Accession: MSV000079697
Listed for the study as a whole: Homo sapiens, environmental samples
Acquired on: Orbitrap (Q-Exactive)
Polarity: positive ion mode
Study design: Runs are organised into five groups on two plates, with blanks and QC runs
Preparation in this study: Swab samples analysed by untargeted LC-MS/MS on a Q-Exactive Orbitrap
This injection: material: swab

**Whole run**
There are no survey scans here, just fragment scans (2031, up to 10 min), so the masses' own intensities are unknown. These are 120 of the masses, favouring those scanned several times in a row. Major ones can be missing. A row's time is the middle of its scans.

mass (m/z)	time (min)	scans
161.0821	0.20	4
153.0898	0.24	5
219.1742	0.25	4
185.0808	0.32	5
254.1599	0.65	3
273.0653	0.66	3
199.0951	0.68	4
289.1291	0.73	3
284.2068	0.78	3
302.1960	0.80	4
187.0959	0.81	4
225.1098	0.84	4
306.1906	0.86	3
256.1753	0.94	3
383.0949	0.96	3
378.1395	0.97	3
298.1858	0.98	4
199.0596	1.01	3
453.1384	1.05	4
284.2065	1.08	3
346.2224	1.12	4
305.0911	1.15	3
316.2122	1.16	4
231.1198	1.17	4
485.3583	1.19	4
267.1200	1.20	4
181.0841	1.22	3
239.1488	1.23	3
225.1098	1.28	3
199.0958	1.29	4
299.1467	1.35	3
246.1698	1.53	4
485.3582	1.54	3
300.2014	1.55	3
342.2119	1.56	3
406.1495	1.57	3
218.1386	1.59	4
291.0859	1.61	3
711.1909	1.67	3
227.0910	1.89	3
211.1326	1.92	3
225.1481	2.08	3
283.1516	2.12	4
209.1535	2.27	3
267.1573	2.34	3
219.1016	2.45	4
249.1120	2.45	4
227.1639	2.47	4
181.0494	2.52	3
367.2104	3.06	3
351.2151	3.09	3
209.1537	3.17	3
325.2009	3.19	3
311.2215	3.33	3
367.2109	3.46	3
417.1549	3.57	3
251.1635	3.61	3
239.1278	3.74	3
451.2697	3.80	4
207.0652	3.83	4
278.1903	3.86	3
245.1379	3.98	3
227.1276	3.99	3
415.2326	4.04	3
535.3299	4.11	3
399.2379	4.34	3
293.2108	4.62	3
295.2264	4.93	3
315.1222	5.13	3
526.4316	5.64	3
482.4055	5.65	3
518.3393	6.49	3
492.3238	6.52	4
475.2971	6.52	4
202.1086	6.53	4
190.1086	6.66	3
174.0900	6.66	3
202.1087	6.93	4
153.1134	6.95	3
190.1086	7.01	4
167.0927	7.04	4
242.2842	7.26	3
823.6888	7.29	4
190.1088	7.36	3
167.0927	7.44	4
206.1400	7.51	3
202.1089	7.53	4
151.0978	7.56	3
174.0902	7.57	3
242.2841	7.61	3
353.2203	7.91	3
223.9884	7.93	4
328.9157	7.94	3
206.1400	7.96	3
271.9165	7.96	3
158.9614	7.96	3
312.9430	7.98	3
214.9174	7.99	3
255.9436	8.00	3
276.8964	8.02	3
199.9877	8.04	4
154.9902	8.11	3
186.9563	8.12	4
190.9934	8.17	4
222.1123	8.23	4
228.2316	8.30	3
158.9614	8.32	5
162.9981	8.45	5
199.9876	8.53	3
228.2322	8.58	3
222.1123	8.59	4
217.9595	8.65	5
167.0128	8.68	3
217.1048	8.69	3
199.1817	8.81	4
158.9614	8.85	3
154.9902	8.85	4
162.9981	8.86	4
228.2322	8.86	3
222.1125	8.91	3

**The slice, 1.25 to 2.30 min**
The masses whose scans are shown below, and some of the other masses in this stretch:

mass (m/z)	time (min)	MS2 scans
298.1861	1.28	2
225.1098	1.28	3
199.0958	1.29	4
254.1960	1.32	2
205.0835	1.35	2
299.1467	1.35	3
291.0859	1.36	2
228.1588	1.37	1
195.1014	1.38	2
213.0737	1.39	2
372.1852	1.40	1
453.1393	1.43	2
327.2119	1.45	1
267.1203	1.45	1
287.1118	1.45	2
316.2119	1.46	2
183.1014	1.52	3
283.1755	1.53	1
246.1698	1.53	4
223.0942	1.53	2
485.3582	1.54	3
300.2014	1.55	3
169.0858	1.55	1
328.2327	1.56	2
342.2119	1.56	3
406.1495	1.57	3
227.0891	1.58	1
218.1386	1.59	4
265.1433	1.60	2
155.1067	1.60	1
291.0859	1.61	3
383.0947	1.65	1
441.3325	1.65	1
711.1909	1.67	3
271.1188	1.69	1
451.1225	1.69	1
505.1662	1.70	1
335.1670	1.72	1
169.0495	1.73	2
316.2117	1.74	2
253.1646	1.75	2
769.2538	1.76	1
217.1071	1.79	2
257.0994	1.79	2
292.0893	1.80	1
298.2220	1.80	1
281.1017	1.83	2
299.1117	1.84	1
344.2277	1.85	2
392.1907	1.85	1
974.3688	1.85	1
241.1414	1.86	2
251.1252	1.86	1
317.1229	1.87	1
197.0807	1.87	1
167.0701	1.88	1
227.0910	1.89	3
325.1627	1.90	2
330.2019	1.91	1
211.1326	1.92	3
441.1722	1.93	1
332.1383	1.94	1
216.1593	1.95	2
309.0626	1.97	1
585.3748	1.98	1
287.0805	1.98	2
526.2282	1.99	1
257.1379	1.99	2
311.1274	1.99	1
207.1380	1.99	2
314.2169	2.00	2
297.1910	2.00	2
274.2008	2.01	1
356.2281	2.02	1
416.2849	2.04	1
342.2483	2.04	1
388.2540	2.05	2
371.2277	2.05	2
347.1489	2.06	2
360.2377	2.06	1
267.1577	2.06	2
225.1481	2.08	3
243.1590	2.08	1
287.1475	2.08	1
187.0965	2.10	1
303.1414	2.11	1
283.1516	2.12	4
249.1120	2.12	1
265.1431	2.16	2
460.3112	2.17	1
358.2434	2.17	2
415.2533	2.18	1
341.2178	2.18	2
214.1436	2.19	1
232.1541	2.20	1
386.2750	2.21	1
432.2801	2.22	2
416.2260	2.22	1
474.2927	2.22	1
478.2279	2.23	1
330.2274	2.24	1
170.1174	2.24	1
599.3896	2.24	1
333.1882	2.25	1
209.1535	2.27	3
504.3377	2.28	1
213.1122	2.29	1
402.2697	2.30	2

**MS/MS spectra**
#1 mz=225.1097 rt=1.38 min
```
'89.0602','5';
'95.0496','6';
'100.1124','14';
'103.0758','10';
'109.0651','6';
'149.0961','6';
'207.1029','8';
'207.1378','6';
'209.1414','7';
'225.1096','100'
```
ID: Ion C10H18NaO4+, likely [M+Na]+ of C10H18O4; structure open. (p = 0.76).
Assigned peaks:
- 89.0602 = C4H9O2+
- 95.0496 = C6H7O+
- 103.0758 = C5H11O2+
- 109.0651 = C7H9O+
- 149.0961 = C10H13O+
- 225.1096 = C10H18NaO4+ precursor

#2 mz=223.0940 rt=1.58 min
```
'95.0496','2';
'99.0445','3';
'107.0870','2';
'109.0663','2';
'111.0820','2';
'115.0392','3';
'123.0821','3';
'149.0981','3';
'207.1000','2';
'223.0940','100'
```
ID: Ion C10H16NaO4+, likely [M+Na]+ of C10H16O4; structure open.

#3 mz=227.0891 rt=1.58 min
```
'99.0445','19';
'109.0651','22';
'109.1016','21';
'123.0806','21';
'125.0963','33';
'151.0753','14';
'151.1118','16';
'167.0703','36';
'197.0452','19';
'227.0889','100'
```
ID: Ion formula C9H16NaO5+; adduct and structure open. Another ion of the same compound would help confirm this.

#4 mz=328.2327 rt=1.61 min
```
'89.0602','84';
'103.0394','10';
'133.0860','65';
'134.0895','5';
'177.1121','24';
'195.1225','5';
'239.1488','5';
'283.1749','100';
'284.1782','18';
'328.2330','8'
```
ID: Tentatively CCOCCOCCOCCOCCOCCOCCO (C14H30O7, [M+NH4]+). (p = 0.62).
Possible structures for C14H30O7 [M+NH4]+ (probability):
- 0.62 CCOCCOCCOCCOCCOCCOCCO
- 0.38 other
Assigned peaks:
- 89.0602 = C4H9O2+
- 103.0394 = C4H7O3+
- 177.1121 = C8H17O4+
- 195.1225 = C8H19O5+
- 239.1488 = C10H23O6+
- 283.1749 = C12H27O7+
- 328.2330 = C14H34NO7+ precursor

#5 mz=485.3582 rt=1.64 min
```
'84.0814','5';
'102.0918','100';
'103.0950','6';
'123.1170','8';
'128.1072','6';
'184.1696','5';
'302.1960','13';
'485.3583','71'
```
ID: [M+H]+ of C26H48N2O6, probably CC1(C)CC(OC(=O)CCC(=O)OC2CC(C)(C)N(CCO)C(C)(C)C2)CC(C)(C)N1CCO. (p = 0.72). Class: Piperidines.
Possible structures for C26H48N2O6 [M+H]+ (probability):
- 0.72 CC1(C)CC(OC(=O)CCC(=O)OC2CC(C)(C)N(CCO)C(C)(C)C2)CC(C)(C)N1CCO
- 0.04 CCON1C(C)(C)CC(OC(=O)CCC(=O)OC2CC(C)(C)N(OCC)C(C)(C)C2)CC1(C)C
- 0.24 other
Assigned peaks:
- 84.0814 = C5H10N+ tetrahydropyridinium (piperidine type)
- 102.0918 = C5H12NO+
- 123.1170 = C9H15+
- 128.1072 = C7H14NO+
- 184.1696 = C11H22NO+
- 302.1960 = C15H28NO5+
- 485.3583 = C26H49N2O6+ precursor

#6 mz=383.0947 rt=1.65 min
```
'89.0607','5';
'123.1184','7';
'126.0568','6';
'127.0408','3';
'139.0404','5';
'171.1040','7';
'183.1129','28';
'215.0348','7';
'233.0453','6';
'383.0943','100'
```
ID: Ion formula C15H20NaO10+; adduct and structure open. A better scan would help confirm this.

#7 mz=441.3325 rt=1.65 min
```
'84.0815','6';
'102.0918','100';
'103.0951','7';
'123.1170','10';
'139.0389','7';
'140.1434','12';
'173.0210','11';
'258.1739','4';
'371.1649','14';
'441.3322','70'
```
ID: Best ion formula, uncertain: C24H45N2O5+. Another ion of the same compound would help confirm this. (p = 0.62).
Assigned peaks:
- 84.0815 = C5H10N+
- 102.0918 = C5H12NO+
- 123.1170 = C9H15+
- 139.0389 = C7H7O3+
- 140.1434 = C9H18N+
- 441.3322 = C24H45N2O5+ precursor

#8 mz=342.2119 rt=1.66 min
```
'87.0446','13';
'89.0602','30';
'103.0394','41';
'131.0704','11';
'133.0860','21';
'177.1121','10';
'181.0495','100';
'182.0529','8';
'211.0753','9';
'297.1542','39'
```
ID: Best ion formula, uncertain: C14H32NO8+. (p = 0.67).
Assigned peaks:
- 87.0446 = C4H7O2+
- 89.0602 = C4H9O2+
- 103.0394 = C4H7O3+
- 131.0704 = C6H11O3+
- 177.1121 = C8H17O4+
- 181.0495 = C9H9O4+
- 297.1542 = C12H25O8+

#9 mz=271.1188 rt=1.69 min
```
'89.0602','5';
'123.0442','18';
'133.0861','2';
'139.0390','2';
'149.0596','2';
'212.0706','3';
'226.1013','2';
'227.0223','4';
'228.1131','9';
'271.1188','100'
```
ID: Neutral losses: HNCO to 228.1131. By mass alone: 123.0442 C7H7O2+, 89.0602 C4H9O2+.

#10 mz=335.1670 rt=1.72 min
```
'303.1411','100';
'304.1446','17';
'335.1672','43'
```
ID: Neutral losses: CH4O to 303.1411. Formula candidates: C19H27O3S+ 0.27.

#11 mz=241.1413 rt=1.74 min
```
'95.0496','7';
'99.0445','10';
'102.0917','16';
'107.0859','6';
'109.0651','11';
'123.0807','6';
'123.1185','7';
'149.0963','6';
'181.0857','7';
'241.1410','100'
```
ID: Best ion formula, uncertain: C11H22NaO4+. A better scan would help confirm this.

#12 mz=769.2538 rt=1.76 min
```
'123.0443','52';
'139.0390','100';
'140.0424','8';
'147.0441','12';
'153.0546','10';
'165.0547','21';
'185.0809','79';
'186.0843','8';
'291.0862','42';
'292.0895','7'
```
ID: Best ion formula, uncertain: C35H45O19+. (p = 0.67).
Assigned peaks:
- 123.0443 = C7H7O2+
- 139.0390 = C7H7O3+
- 147.0441 = C9H7O2+
- 153.0546 = C8H9O3+
- 165.0547 = C9H9O3+
- 185.0809 = C9H13O4+
- 291.0862 = C15H15O6+

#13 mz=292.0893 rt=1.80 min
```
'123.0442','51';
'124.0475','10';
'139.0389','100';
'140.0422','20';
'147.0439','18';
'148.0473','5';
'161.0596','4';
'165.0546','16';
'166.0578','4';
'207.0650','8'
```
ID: Ion C15H15O6+, likely [M+H]+ of C15H14O6; structure open. The selected precursor is its M+1 isotope peak. (p = 0.78)

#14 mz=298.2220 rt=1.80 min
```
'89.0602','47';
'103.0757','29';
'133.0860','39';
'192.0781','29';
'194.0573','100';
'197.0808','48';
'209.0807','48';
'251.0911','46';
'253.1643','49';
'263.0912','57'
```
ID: Ion C13H32NO6+, likely [M+NH4]+ of C13H28O6; structure open. Some main peaks are unassigned, so the spectrum may be mixed.

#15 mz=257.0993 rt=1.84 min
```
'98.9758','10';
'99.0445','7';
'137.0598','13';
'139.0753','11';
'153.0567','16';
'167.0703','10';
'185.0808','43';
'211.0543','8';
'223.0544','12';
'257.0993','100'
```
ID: Ion formula C10H18NaO6+; adduct and structure open. Another ion of the same compound would help confirm this.

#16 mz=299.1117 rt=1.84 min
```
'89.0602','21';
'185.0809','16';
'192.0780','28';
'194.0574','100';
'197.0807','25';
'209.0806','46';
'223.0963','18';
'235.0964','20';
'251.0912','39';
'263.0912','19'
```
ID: Ion C14H19O7+, likely [M+H]+ of C14H18O7; structure open. (p = 0.82).
Assigned peaks:
- 89.0602 = C4H9O2+
- 185.0809 = C9H13O4+
- 192.0780 = C11H12O3+•
- 194.0574 = C10H10O4+•
- 197.0807 = C10H13O4+
- 209.0806 = C11H13O4+
- 223.0963 = C12H15O4+
- 235.0964 = C13H15O4+
- 251.0912 = C13H15O5+
- 263.0912 = C14H15O5+

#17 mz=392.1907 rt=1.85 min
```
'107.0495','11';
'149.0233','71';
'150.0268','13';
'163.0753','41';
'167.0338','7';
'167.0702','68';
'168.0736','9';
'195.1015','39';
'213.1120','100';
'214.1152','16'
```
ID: [M+NH4]+ of C17H26O9; a weak lead is Dihydrosyringin, COc1cc(CCCO)cc(OC)c1OC1OC(CO)C(O)C(O)C1O or something close to it. (p = 0.62).
Assigned peaks:
- 107.0495 = C7H7O+
- 149.0233 = C8H5O3+
- 163.0753 = C10H11O2+
- 167.0338 = C8H7O4+
- 167.0702 = C9H11O3+
- 195.1015 = C11H15O3+
- 213.1120 = C11H17O4+

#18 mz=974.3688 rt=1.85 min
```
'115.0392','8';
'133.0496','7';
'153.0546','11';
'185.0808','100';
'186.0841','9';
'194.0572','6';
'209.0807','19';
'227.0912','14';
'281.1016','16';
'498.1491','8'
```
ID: Best ion formula, uncertain: C40H64NO26+. (p = 0.67).
Assigned peaks:
- 115.0392 = C5H7O3+
- 133.0496 = C5H9O4+
- 153.0546 = C8H9O3+
- 185.0808 = C9H13O4+
- 209.0807 = C11H13O4+
- 227.0912 = C11H15O5+
- 281.1016 = C14H17O6+
- 498.1491 = C36H20NO2+

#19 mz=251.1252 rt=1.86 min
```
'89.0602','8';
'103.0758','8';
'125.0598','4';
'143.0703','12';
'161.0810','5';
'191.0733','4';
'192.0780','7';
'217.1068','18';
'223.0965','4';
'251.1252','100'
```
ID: Best ion formula, uncertain: C12H20NaO4+. (p = 0.64).
Assigned peaks:
- 89.0602 = C4H9O2+
- 103.0758 = C5H11O2+
- 125.0598 = C7H9O2+
- 143.0703 = C7H11O3+
- 161.0810 = C7H13O4+
- 251.1252 = C12H20NaO4+ precursor

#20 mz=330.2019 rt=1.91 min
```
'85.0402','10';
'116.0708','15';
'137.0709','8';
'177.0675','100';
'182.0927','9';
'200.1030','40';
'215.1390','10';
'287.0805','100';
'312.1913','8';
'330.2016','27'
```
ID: Best ion formula, uncertain: C15H28N3O5+. A better scan would help confirm this.

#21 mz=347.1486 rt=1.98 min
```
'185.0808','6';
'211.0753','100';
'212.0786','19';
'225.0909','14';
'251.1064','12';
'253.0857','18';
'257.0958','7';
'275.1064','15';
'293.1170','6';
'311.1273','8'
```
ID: [M+H]+ of C19H22O6; a weak lead is Oc1ccc2cc1-c1cc(ccc1O)CC(O)C(O)CC(O)C(O)C2 or something close to it. (p = 0.51).
Possible structures for C19H22O6 [M+H]+ (probability):
- 0.35 Oc1ccc2cc1-c1cc(ccc1O)CC(O)C(O)CC(O)C(O)C2
- 0.11 Oc1ccc2cc1-c1cc(ccc1O)CC(O)C(O)C(O)CC(O)C2
- 0.54 other
Assigned peaks:
- 185.0808 = C9H13O4+
- 211.0753 = C14H11O2+
- 225.0909 = C15H13O2+
- 251.1064 = C17H15O2+
- 253.0857 = C16H13O3+
- 257.0958 = C19H13O+
- 275.1064 = C19H15O2+
- 293.1170 = C19H17O3+
- 311.1273 = C19H19O4+

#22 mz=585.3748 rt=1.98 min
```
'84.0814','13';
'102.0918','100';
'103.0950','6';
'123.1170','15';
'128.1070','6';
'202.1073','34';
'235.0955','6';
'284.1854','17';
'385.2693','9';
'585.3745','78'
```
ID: Best ion formula, uncertain: C30H53N2O9+. (p = 0.69).
Possible structures for C30H52N2O9 [M+H]+ (probability):
- 0.10 CC1(C)CC(OC(=O)CCC(=O)OC2CC(C)(C)N(CCOC(=O)CCC(=O)O)C(C)(C)C2)CC(C)(C)N1CCO (in silico)
- 0.90 other
Assigned peaks:
- 84.0814 = C5H10N+
- 102.0918 = C5H12NO+
- 123.1170 = C9H15+
- 128.1070 = C7H14NO+
- 202.1073 = C9H16NO4+
- 284.1854 = C15H26NO4+
- 385.2693 = C20H37N2O5+
- 585.3745 = C30H53N2O9+ precursor

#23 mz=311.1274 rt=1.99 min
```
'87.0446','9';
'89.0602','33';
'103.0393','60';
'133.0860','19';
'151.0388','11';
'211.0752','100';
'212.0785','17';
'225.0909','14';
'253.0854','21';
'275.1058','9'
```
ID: Best ion formula, uncertain: C19H19O4+. The call may need more than this one scan. (p = 0.55).
Assigned peaks:
- 87.0446 = C4H7O2+
- 103.0393 = C4H7O3+
- 151.0388 = C8H7O3+
- 211.0752 = C14H11O2+
- 225.0909 = C15H13O2+
- 253.0854 = C16H13O3+
- 275.1058 = C19H15O2+

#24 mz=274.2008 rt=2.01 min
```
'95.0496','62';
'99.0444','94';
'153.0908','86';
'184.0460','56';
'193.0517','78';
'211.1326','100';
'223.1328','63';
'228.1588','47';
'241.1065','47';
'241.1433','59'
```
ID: Best ion formula, uncertain: C14H28NO4+. Some main peaks are unassigned, so the spectrum may be mixed.

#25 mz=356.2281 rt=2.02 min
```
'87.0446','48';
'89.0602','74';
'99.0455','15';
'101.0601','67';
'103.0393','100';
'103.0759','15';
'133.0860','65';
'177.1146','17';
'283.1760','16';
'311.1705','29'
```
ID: Ion C15H34NO8+, likely [M+NH4]+ of C15H30O8; structure open. (p = 0.79).
Assigned peaks:
- 87.0446 = C4H7O2+
- 89.0602 = C4H9O2+
- 101.0601 = C5H9O2+
- 103.0393 = C4H7O3+
- 103.0759 = C5H11O2+
- 177.1146 = C11H15NO+•
- 283.1760 = C12H27O7+
- 311.1705 = C13H27O8+

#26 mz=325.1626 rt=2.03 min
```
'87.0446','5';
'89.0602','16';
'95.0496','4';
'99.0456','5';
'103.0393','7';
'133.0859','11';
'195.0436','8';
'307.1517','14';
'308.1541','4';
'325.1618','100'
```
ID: Best ion formula, uncertain: C15H26NaO6+. A better scan would help confirm this.

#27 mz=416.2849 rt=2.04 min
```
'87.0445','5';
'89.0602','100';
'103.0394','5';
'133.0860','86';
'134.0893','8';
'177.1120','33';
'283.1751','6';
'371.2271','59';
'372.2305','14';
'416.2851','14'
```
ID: Ion C18H42NO9+, likely [M+NH4]+ of C18H38O9; structure open. (p = 0.84).
Possible structures for C18H38O9 [M+NH4]+ (probability):
- 0.41 3,6,9,12,15,18,21,24-octaoxahexacosan-1-ol, CCOCCOCCOCCOCCOCCOCCOCCOCCO
- 0.59 other
Assigned peaks:
- 87.0445 = C4H7O2+
- 89.0602 = C4H9O2+
- 103.0394 = C4H7O3+
- 177.1120 = C8H17O4+
- 283.1751 = C12H27O7+
- 371.2271 = C16H35O9+
- 416.2851 = C18H42NO9+ precursor

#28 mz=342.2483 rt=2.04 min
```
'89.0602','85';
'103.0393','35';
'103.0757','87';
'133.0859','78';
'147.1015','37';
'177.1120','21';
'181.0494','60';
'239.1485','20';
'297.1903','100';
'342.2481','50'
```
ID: Ion C15H36NO7+, likely [M+NH4]+ of C15H32O7; structure open. (p = 0.76).
Assigned peaks:
- 89.0602 = C4H9O2+
- 103.0393 = C4H7O3+
- 103.0757 = C5H11O2+
- 147.1015 = C7H15O3+
- 177.1120 = C8H17O4+
- 239.1485 = C10H23O6+
- 297.1903 = C13H29O7+
- 342.2481 = C15H36NO7+ precursor

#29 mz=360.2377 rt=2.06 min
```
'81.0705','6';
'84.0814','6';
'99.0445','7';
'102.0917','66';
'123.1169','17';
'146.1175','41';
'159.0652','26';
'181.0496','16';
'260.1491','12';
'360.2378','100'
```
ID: Ion C18H34NO6+, likely [M+H]+ of C18H33NO6; structure open. A better scan would help confirm this. (p = 0.90).
Assigned peaks:
- 81.0705 = C6H9+
- 84.0814 = C5H10N+
- 99.0445 = C5H7O2+
- 102.0917 = C5H12NO+
- 123.1169 = C9H15+
- 146.1175 = C7H16NO2+
- 159.0652 = C7H11O4+
- 181.0496 = C9H9O4+
- 260.1491 = C12H22NO5+
- 360.2378 = C18H34NO6+ precursor

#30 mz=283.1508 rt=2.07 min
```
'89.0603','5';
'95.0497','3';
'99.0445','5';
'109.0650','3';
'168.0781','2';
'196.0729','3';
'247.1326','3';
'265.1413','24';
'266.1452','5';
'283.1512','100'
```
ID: Ion C13H24NaO5+, likely [M+Na]+ of C13H24O5; structure open. (p = 0.84).
Assigned peaks:
- 89.0603 = C4H9O2+
- 95.0497 = C6H7O+
- 99.0445 = C5H7O2+
- 109.0650 = C7H9O+
- 265.1413 = C13H22NaO4+
- 283.1512 = C13H24NaO5+ precursor

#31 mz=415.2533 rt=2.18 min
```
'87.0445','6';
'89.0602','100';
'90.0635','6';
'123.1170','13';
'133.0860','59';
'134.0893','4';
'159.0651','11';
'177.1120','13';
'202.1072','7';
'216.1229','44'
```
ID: [M+H]+ of C18H38O10, probably Nonaethylene glycol, OCCOCCOCCOCCOCCOCCOCCOCCOCCO. (p = 0.86). Class: Organooxygen compounds.
Possible structures for C18H38O10 [M+H]+ (probability):
- 0.86 Nonaethylene glycol, OCCOCCOCCOCCOCCOCCOCCOCCOCCO
- 0.14 other
Assigned peaks:
- 87.0445 = C4H7O2+
- 89.0602 = C4H9O2+
- 123.1170 = C9H15+
- 159.0651 = C7H11O4+
- 177.1120 = C8H17O4+

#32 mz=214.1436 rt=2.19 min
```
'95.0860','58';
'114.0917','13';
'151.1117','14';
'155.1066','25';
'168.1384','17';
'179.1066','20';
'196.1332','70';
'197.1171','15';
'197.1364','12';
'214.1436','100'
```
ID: Ion formula C11H20NO3+; adduct and structure open. (p = 1.00).
Assigned peaks:
- 95.0860 = C7H11+
- 114.0917 = C6H12NO+
- 151.1117 = C10H15O+
- 155.1066 = C9H15O2+
- 168.1384 = C10H18NO+
- 179.1066 = C11H15O2+
- 196.1332 = C11H18NO2+
- 197.1171 = C11H17O3+
- 214.1436 = C11H20NO3+ precursor

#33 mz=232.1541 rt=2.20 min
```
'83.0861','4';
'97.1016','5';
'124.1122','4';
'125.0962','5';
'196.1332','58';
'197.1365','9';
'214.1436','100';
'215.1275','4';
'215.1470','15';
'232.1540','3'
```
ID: Ion formula C11H22NO4+; adduct and structure open. (p = 1.00).
Assigned peaks:
- 97.1016 = C7H13+
- 124.1122 = C8H14N+
- 196.1332 = C11H18NO2+
- 214.1436 = C11H20NO3+
- 215.1275 = C11H19O4+
- 232.1540 = C11H22NO4+ precursor

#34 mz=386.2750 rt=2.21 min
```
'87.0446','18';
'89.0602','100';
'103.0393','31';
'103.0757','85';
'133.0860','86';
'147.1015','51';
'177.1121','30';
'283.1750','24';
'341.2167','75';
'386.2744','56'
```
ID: Best ion formula, uncertain: C17H40NO8+. (p = 0.57).
Assigned peaks:
- 87.0446 = C4H7O2+
- 89.0602 = C4H9O2+
- 103.0393 = C4H7O3+
- 103.0757 = C5H11O2+
- 147.1015 = C7H15O3+
- 177.1121 = C8H17O4+
- 283.1750 = C12H27O7+
- 341.2167 = C15H33O8+
- 386.2744 = C17H40NO8+ precursor

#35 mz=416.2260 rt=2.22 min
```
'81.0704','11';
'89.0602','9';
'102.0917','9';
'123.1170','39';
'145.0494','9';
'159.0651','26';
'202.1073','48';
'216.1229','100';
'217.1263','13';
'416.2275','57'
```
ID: Ion C20H34NO8+, likely [M+H]+ of C20H33NO8; structure open. (p = 0.96).
Assigned peaks:
- 81.0704 = C6H9+
- 89.0602 = C4H9O2+
- 102.0917 = C5H12NO+
- 123.1170 = C9H15+
- 145.0494 = C6H9O4+
- 159.0651 = C7H11O4+
- 202.1073 = C9H16NO4+
- 216.1229 = C10H18NO4+
- 416.2275 = C20H34NO8+ precursor

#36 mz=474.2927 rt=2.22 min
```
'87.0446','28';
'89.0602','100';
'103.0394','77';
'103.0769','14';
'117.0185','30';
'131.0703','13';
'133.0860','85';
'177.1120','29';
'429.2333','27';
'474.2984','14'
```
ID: Ion C20H44NO11+, likely [M+NH4]+ of C20H40O11; structure open. (p = 0.96).
Possible structures for C20H40O11 [M+NH4]+ (probability):
- 0.19 CCOC(=O)COCCOCCOCCOCCOCCOCCOCCOCCO (in silico)
- 0.81 other
Assigned peaks:
- 87.0446 = C4H7O2+
- 89.0602 = C4H9O2+
- 103.0394 = C4H7O3+
- 117.0185 = C4H5O4+
- 131.0703 = C6H11O3+
- 177.1120 = C8H17O4+
- 429.2333 = C18H37O11+

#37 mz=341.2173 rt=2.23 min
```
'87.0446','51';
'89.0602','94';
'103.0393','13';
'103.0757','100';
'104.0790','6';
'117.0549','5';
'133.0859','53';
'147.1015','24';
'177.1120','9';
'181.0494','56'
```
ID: Tentatively COCCOCCOCCOCCOCCOCCOCCO (C15H32O8, [M+H]+). (p = 0.66).
Possible structures for C15H32O8 [M+H]+ (probability):
- 0.66 COCCOCCOCCOCCOCCOCCOCCO
- 0.34 other
Assigned peaks:
- 87.0446 = C4H7O2+
- 89.0602 = C4H9O2+
- 103.0393 = C4H7O3+
- 103.0757 = C5H11O2+
- 117.0549 = C5H9O3+
- 147.1015 = C7H15O3+
- 177.1120 = C8H17O4+

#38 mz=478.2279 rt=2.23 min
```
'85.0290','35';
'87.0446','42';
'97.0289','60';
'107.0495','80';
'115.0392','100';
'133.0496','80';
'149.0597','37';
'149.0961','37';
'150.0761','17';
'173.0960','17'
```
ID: [M+NH4]+ of C21H32O11; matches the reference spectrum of CC(CCc1ccc(O)cc1)OC1OC(COC2OCC(O)(CO)C2O)C(O)C(O)C1O. A positional isomer or stereoisomer could give the same spectrum.
Assigned peaks:
- 85.0290 = C4H5O2+
- 87.0446 = C4H7O2+
- 97.0289 = C5H5O2+
- 107.0495 = C7H7O+
- 115.0392 = C5H7O3+
- 133.0496 = C5H9O4+
- 149.0597 = C9H9O2+
- 149.0961 = C10H13O+
- 150.0761 = C5H12NO4+
- 173.0960 = C12H13O+

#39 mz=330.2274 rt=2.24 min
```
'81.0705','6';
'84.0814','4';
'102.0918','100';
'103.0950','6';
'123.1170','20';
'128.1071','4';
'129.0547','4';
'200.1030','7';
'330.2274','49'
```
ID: Ion C17H32NO5+, likely [M+H]+ of C17H31NO5; structure open. (p = 0.90).
Possible structures for C17H31NO5 [M+H]+ (probability):
- 0.20 CCOC(=O)CCC(=O)OC1CC(C)(C)N(CCO)C(C)(C)C1 (in silico)
- 0.03 CCOC(=O)CCC(=O)OC(C)N1C(C)(C)CC(O)CC1(C)C
- 0.77 other
Assigned peaks:
- 81.0705 = C6H9+
- 102.0918 = C5H12NO+
- 123.1170 = C9H15+
- 128.1071 = C7H14NO+
- 129.0547 = C6H9O3+
- 330.2274 = C17H32NO5+ precursor

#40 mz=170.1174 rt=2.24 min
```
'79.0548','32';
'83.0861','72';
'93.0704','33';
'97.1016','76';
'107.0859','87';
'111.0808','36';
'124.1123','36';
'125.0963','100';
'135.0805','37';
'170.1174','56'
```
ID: Ion formula C9H16NO2+; adduct and structure open. (p = 1.00).
Possible structures for C9H17NO3 [M+H-H2O]+ (probability):
- 0.10 9-amino-9-oxononanoic acid, NC(=O)CCCCCCCC(=O)O
- 0.90 other
Assigned peaks:
- 79.0548 = C6H7+
- 83.0861 = C6H11+
- 93.0704 = C7H9+
- 97.1016 = C7H13+
- 107.0859 = C8H11+
- 111.0808 = C7H11O+
- 124.1123 = C8H14N+
- 135.0805 = C9H11O+
- 170.1174 = C9H16NO2+ precursor

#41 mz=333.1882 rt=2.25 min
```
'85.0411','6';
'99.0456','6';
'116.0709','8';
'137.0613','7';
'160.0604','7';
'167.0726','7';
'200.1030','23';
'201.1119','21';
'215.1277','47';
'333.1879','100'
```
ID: Ion C14H30NaO7+, likely [M+Na]+ of C14H30O7; structure open. Another ion of the same compound would help confirm this. (p = 0.92).
Assigned peaks:
- 215.1277 = C11H19O4+
- 333.1879 = C14H30NaO7+ precursor

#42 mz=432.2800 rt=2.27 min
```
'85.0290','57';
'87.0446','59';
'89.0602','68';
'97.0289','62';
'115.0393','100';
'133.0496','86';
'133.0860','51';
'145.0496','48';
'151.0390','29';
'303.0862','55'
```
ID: Comes out with scan 31, and the two masses fit one molecule, C18H38O10, as [M+H]+ there and [M+NH4]+ here. Tentatively Nonaethylene glycol, OCCOCCOCCOCCOCCOCCOCCOCCOCCO (C18H38O10, [M+NH4]+). (p = 0.67). Class: Organooxygen compounds.
Possible structures for C18H38O10 [M+NH4]+ (probability):
- 0.67 Nonaethylene glycol, OCCOCCOCCOCCOCCOCCOCCOCCOCCO
- 0.33 other
Assigned peaks:
- 85.0290 = C4H5O2+
- 87.0446 = C4H7O2+
- 89.0602 = C4H9O2+
- 97.0289 = C5H5O2+
- 115.0393 = C5H7O3+
- 133.0496 = C5H9O4+
- 145.0496 = C6H9O4+
- 151.0390 = C8H7O3+

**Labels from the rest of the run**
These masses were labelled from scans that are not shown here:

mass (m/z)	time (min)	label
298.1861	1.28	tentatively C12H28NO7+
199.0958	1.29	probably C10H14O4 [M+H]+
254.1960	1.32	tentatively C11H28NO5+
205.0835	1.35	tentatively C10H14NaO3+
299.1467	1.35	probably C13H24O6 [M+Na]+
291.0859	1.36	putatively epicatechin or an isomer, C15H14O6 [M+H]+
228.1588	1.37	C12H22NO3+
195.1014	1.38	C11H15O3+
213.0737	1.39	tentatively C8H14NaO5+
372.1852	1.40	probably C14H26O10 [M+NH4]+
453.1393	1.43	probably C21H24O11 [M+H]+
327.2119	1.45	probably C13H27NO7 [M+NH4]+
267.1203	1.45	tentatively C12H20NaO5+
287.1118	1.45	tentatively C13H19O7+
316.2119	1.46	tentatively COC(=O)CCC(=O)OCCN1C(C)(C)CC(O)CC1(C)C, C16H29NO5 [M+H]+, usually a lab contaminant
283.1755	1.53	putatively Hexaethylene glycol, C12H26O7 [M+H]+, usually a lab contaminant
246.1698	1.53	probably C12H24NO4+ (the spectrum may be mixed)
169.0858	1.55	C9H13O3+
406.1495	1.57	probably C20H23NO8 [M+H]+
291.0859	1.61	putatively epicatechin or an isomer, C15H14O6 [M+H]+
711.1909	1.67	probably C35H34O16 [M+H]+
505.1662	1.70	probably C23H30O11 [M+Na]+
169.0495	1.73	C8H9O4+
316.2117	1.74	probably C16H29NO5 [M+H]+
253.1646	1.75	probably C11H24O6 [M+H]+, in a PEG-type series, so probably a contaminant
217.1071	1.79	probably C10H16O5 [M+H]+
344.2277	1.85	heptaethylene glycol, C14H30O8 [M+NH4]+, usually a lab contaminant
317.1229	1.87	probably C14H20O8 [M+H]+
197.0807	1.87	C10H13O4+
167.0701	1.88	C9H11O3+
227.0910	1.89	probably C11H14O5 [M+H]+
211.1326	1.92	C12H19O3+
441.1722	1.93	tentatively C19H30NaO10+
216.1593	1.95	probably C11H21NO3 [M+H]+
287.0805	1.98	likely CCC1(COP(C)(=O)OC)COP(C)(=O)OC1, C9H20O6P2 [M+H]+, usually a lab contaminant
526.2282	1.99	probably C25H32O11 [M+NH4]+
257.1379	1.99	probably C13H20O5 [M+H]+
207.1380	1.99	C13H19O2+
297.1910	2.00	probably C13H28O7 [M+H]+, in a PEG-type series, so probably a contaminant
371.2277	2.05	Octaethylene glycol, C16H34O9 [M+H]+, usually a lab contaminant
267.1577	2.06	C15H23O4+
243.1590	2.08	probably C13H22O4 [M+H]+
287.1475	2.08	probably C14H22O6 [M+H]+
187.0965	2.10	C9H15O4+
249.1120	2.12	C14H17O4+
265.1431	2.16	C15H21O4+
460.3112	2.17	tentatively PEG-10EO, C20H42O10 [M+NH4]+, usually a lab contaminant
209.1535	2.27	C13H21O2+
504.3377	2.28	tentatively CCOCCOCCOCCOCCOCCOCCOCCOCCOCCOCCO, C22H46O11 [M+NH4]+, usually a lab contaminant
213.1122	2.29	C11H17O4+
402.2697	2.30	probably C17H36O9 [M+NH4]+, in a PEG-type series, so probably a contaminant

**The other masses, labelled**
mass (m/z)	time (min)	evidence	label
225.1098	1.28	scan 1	probably C10H18O4 [M+Na]+
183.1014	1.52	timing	probably [M+H-H2O]+ of the molecule that gives 223.0942 (C10H16O4)
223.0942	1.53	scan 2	probably C10H16O4 [M+Na]+
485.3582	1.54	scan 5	likely CC1(C)CC(OC(=O)CCC(=O)OC2CC(C)(C)N(CCO)C(C)(C)C2)CC(C)(C)N1CCO, C26H48N2O6 [M+H]+, usually a lab contaminant
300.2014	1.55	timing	probably [M+NH4]+ of the molecule that gives 283.1755 (putatively Hexaethylene glycol), usually a lab contaminant
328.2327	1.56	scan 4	tentatively CCOCCOCCOCCOCCOCCOCCO, C14H30O7 [M+NH4]+, usually a lab contaminant
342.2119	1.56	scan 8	tentatively C14H32NO8+
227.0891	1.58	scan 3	probably C9H16NaO5+
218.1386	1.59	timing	probably [M+NH4]+ of the molecule that gives 223.0942 (C10H16O4)
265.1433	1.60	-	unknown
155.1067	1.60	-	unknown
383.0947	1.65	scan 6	probably C15H20NaO10+
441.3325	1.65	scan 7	tentatively C24H45N2O5+
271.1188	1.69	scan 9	unknown
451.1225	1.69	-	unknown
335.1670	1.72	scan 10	unknown
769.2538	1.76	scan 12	tentatively C35H45O19+
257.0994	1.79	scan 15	probably C10H18NaO6+
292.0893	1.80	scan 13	perhaps an isotope peak of C15H15O6+
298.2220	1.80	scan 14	probably C13H28O6 [M+NH4]+ (the spectrum may be mixed), in a PEG-type series, so probably a contaminant
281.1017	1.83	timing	probably [M+H-2H2O]+ of the molecule that gives 317.1229 (C14H20O8)
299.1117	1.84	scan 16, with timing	probably [M+H-H2O]+ of the molecule that gives 317.1229 (C14H20O8)
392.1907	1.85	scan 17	tentatively Dihydrosyringin or an isomer, C17H26O9 [M+NH4]+
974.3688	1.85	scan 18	tentatively C40H64NO26+
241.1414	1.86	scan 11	tentatively C11H22NaO4+
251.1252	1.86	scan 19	tentatively C12H20NaO4+
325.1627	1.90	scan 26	tentatively C15H26NaO6+
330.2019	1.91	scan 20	tentatively C15H28N3O5+
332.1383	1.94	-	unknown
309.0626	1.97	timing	probably [M+Na]+ of the molecule that gives 287.0805 (likely CCC1(COP(C)(=O)OC)COP(C)(=O)OC1), usually a lab contaminant
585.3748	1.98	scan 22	tentatively C30H53N2O9+
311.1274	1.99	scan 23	tentatively C19H19O4+
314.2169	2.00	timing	probably [M+NH4]+ of the molecule that gives 297.1910 (C13H28O7), in a PEG-type series, so probably a contaminant
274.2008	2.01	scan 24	tentatively C14H28NO4+ (the spectrum may be mixed)
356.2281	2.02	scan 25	probably C15H30O8 [M+NH4]+
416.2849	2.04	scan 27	probably C18H38O9 [M+NH4]+, in a PEG-type series, so probably a contaminant
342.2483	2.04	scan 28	probably C15H32O7 [M+NH4]+, in a PEG-type series, so probably a contaminant
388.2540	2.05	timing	probably [M+NH4]+ of the molecule that gives 371.2277 (Octaethylene glycol), usually a lab contaminant
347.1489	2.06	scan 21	tentatively Oc1ccc2cc1-c1cc(ccc1O)CC(O)C(O)CC(O)C(O)C2 or an isomer, C19H22O6 [M+H]+
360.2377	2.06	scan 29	probably C18H33NO6 [M+H]+
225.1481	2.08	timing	probably [M+H-H2O]+ of the molecule that gives 243.1590 (C13H22O4)
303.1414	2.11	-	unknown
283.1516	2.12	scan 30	probably C13H24O5 [M+Na]+
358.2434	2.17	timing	probably [M+NH4]+ of the molecule that gives 341.2178 (tentatively COCCOCCOCCOCCOCCOCCOCCO), usually a lab contaminant
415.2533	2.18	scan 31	likely Nonaethylene glycol, C18H38O10 [M+H]+, usually a lab contaminant
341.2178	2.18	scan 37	tentatively COCCOCCOCCOCCOCCOCCOCCO, C15H32O8 [M+H]+, usually a lab contaminant
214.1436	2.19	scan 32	C11H20NO3+
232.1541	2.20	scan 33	C11H22NO4+
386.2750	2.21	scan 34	tentatively C17H40NO8+, in a PEG-type series, so probably a contaminant
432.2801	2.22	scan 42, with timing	probably [M+NH4]+ of the molecule that gives 415.2533 (likely Nonaethylene glycol), usually a lab contaminant
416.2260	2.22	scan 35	probably C20H33NO8 [M+H]+
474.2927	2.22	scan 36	probably C20H40O11 [M+NH4]+
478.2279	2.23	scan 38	putatively CC(CCc1ccc(O)cc1)OC1OC(COC2OCC(O)(CO)C2O)C(O)C(O)C1O or an isomer, C21H32O11 [M+NH4]+
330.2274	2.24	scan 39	probably C17H31NO5 [M+H]+
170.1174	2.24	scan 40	C9H16NO2+
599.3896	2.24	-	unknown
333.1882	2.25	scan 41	probably C14H30O7 [M+Na]+

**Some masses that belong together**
- At 1.53 min, 2 masses probably come from one molecule, putatively Hexaethylene glycol (C12H26O7), usually a lab contaminant: 283.1755 [M+H]+ and 300.2014 [M+NH4]+.
- At 1.53 min, 3 masses probably come from one molecule, C10H16O4: 223.0942 [M+Na]+, 218.1386 [M+NH4]+ and 183.1014 [M+H-H2O]+.
- At 1.87 min, 3 masses probably come from one molecule, C14H20O8: 317.1229 [M+H]+, 299.1117 [M+H-H2O]+ and 281.1017 [M+H-2H2O]+.
- At 1.98 min, 2 masses probably come from one molecule, likely CCC1(COP(C)(=O)OC)COP(C)(=O)OC1 (C9H20O6P2), usually a lab contaminant: 287.0805 [M+H]+ and 309.0626 [M+Na]+.
- At 2.00 min, 2 masses probably come from one molecule, C13H28O7, in a PEG-type series, so probably a contaminant: 297.1910 [M+H]+ and 314.2169 [M+NH4]+.
- At 2.05 min, 2 masses probably come from one molecule, Octaethylene glycol (C16H34O9), usually a lab contaminant: 371.2277 [M+H]+ and 388.2540 [M+NH4]+.
- At 2.08 min, 2 masses probably come from one molecule, C13H22O4: 243.1590 [M+H]+ and 225.1481 [M+H-H2O]+.
- At 2.18 min, 2 masses probably come from one molecule, likely Nonaethylene glycol (C18H38O10), usually a lab contaminant: 415.2533 [M+H]+ and 432.2801 [M+NH4]+.
- At 2.18 min, 2 masses probably come from one molecule, tentatively COCCOCCOCCOCCOCCOCCOCCO (C15H32O8), usually a lab contaminant: 341.2178 [M+H]+ and 358.2434 [M+NH4]+.